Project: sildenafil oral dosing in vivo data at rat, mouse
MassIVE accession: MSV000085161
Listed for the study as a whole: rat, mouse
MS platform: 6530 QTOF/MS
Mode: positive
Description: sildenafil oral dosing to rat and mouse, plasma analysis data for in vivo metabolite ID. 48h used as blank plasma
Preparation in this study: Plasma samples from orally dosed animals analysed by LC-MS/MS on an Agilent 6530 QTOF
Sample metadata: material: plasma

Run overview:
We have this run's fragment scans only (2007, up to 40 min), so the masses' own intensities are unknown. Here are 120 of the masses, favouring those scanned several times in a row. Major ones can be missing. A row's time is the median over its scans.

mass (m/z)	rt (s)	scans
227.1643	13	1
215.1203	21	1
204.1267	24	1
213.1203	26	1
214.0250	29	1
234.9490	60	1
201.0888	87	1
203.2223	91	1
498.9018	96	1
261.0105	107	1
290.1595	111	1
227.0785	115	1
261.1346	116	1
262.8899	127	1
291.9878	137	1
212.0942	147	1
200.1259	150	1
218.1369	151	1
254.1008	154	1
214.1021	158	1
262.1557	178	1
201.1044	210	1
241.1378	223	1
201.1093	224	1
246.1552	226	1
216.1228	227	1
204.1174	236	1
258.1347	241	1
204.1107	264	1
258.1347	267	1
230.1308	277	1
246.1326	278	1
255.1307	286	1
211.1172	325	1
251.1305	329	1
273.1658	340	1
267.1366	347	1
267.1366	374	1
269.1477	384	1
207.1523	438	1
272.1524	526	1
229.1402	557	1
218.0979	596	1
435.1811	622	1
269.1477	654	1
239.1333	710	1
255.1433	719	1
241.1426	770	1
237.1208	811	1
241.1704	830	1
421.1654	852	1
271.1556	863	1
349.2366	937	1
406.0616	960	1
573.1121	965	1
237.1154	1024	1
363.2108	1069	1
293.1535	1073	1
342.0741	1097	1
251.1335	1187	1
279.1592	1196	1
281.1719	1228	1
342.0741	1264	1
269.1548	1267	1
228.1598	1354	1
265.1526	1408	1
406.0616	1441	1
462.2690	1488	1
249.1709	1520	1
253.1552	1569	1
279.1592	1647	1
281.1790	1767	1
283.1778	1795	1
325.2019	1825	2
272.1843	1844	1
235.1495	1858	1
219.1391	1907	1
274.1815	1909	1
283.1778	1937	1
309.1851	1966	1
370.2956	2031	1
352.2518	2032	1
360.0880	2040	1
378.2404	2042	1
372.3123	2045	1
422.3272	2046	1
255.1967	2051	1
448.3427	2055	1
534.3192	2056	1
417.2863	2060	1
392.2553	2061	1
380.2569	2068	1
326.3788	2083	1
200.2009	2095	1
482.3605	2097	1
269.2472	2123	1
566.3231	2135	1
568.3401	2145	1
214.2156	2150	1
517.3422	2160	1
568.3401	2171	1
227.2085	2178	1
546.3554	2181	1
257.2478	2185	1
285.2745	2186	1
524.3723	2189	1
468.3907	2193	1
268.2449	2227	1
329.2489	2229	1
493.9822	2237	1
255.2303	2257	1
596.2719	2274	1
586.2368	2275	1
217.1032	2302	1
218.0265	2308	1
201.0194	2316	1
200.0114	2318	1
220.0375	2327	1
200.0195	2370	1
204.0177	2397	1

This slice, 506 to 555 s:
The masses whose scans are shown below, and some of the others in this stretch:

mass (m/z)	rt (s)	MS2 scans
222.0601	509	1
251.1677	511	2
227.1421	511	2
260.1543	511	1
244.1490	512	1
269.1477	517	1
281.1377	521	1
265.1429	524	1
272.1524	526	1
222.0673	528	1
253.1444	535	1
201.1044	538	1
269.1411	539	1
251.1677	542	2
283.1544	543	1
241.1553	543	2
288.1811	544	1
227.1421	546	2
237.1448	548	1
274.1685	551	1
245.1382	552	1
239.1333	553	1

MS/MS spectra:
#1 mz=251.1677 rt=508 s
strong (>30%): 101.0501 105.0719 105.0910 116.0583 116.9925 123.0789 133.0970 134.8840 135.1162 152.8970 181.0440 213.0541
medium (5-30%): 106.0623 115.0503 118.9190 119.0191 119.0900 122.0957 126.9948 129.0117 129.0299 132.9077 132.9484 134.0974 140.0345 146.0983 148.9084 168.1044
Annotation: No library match. No formula scored well. By mass alone: 105.0910 C5H13O2+.

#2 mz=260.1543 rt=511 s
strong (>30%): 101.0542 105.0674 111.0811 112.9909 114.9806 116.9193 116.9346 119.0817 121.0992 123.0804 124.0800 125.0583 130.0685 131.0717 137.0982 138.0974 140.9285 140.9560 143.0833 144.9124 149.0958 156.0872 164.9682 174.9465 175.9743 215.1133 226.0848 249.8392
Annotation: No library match. No formula scored well. By mass alone: 111.0811 C7H11O+.

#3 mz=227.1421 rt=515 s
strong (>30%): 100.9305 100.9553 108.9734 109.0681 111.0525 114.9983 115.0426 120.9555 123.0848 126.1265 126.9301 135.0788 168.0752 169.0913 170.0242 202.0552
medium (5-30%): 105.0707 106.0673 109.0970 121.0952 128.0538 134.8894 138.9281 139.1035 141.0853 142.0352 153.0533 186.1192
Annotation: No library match. No formula scored well. By mass alone: 105.0707 C8H9+.

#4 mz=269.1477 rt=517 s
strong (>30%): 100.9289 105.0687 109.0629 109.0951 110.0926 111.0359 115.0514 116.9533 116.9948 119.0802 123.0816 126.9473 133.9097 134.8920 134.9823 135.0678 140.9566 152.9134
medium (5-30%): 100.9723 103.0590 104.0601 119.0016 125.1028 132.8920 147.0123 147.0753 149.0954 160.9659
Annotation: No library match. No formula scored well.

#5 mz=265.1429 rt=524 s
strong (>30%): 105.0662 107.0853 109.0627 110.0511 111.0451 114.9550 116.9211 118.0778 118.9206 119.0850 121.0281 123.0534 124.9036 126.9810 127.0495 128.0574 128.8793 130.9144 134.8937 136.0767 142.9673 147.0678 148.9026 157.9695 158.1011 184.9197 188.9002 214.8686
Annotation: Tentative composition C15H21O4+. Some main peaks are unassigned, so the spectrum may be mixed.

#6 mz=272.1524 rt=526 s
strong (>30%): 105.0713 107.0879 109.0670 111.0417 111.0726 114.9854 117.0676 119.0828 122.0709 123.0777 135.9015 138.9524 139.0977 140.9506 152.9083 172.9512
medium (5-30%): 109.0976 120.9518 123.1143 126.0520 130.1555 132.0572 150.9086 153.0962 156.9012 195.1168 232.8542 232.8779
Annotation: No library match. No formula scored well. By mass alone: 139.0977 C6H11N4+, 122.0709 C6H8N3+.

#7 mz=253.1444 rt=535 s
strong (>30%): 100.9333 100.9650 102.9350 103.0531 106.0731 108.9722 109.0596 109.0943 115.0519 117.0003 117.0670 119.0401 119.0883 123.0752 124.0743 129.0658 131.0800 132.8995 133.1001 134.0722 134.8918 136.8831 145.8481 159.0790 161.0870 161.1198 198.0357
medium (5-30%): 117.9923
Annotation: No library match. No formula scored well.

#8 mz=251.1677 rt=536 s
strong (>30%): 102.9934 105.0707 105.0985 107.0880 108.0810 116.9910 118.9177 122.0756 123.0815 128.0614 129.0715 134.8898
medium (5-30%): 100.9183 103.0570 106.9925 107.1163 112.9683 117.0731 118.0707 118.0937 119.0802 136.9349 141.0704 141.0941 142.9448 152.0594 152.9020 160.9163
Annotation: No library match. No formula scored well.

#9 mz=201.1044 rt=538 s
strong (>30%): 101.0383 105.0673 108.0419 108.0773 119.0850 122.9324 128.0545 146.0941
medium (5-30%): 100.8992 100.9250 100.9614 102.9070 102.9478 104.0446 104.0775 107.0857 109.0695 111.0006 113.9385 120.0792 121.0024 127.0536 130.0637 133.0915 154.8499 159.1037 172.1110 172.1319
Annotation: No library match. No formula scored well. By mass alone: 107.0857 C8H11+.

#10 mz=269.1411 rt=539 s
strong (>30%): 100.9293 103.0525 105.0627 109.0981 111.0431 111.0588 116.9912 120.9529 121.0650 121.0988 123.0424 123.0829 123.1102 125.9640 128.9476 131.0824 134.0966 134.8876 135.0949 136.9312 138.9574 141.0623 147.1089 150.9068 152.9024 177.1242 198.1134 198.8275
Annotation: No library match. No formula scored well. By mass alone: 134.0966 C9H12N+, 121.0650 C8H9O+.

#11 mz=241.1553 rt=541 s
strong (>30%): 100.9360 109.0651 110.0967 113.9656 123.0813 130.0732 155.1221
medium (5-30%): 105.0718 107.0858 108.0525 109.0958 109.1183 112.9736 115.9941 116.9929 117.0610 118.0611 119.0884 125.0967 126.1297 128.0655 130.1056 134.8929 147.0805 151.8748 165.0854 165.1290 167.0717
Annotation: Tentative composition C12H21N2O3+. A better scan would help confirm this. Some main peaks are unassigned, so the spectrum may be mixed.

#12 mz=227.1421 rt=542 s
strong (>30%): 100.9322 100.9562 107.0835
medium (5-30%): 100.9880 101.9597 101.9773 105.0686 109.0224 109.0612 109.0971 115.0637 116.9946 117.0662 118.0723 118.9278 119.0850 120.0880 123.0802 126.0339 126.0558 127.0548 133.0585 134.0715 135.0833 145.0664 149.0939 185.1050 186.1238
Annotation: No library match. No formula scored well. By mass alone: 127.0548 C10H7+, 119.0850 C9H11+.

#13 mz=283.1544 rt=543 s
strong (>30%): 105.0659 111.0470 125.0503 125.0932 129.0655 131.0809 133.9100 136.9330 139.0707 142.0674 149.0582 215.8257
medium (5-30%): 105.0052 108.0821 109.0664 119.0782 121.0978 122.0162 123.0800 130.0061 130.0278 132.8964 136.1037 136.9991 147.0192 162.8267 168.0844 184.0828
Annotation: Tentative composition C15H23O5+. A better scan would help confirm this. Some main peaks are unassigned, so the spectrum may be mixed.

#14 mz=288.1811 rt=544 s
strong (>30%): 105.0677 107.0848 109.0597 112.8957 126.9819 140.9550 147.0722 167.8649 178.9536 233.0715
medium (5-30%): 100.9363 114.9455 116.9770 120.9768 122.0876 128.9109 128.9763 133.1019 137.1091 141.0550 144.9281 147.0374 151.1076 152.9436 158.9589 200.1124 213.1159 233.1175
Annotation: Tentative composition C14H26NO5+. Some main peaks are unassigned, so the spectrum may be mixed.

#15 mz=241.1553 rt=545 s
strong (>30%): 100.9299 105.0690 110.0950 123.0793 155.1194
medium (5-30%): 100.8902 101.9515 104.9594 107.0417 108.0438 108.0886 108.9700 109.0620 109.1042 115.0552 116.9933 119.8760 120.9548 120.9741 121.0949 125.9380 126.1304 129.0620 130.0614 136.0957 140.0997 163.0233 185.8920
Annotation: Tentative composition C12H21N2O3+. A better scan would help confirm this.

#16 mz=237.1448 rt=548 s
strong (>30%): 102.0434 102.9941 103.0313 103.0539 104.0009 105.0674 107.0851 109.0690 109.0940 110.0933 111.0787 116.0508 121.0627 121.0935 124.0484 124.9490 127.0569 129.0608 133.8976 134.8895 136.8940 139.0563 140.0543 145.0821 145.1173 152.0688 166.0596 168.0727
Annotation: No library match. No formula scored well.

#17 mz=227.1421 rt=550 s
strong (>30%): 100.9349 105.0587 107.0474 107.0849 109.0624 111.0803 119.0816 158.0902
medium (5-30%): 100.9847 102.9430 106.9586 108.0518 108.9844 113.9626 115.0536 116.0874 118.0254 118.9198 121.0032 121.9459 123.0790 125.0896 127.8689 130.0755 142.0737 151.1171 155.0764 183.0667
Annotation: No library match. No formula scored well. By mass alone: 115.0536 C9H7+, 107.0849 C8H11+.

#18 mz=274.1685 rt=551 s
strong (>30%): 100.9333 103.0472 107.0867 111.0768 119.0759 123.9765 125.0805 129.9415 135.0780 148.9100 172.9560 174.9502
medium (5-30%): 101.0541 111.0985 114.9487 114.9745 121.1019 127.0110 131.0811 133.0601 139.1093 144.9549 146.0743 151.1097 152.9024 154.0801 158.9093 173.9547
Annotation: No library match. No formula scored well. By mass alone: 121.1019 C9H13+.

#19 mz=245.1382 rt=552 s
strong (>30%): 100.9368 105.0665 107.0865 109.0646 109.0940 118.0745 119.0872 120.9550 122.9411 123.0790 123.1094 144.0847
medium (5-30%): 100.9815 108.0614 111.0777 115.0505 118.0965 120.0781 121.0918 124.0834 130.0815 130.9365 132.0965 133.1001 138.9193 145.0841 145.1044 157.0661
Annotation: Tentative composition C12H21O5+. Another ion of the same compound would help confirm this. Some main peaks are unassigned, so the spectrum may be mixed.

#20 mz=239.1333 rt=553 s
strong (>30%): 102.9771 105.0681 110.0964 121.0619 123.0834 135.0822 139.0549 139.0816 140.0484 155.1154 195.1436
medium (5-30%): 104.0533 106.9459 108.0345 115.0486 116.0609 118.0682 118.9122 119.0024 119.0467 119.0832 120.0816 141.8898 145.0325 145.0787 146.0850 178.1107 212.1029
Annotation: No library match. No formula scored well. Losses from the precursor: CO2 to 195.1436. By mass alone: 120.0816 C8H10N+, 110.0964 C7H12N+. Often a marker: 120.0816 (phenylalanine immonium); isomers are possible.

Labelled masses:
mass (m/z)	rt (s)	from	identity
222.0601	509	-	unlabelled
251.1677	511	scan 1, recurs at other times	unlabelled (perhaps background, or a peak's tail)
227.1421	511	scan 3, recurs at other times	unlabelled (perhaps background, or a peak's tail)
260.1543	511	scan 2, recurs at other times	unlabelled (perhaps background, or a peak's tail)
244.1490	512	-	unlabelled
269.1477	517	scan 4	unlabelled
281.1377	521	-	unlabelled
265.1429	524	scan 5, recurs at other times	tentatively C15H21O4+ (the spectrum may be mixed) (perhaps background, or a peak's tail)
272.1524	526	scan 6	unlabelled
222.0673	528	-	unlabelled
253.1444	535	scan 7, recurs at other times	unlabelled (perhaps background, or a peak's tail)
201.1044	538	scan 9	unlabelled
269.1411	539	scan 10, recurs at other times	unlabelled (perhaps background, or a peak's tail)
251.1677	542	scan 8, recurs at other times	unlabelled (perhaps background, or a peak's tail)
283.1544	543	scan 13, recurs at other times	tentatively C15H23O5+ (the spectrum may be mixed) (perhaps background, or a peak's tail)
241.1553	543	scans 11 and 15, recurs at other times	tentatively C12H21N2O3+ (the spectrum may be mixed) (perhaps background, or a peak's tail)
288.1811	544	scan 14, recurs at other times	tentatively C14H26NO5+ (the spectrum may be mixed) (perhaps background, or a peak's tail)
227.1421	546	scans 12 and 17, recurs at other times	unlabelled (perhaps background, or a peak's tail)
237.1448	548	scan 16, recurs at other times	unlabelled (perhaps background, or a peak's tail)
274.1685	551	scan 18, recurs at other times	unlabelled (perhaps background, or a peak's tail)
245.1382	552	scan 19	tentatively C12H21O5+ (the spectrum may be mixed)
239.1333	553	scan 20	unlabelled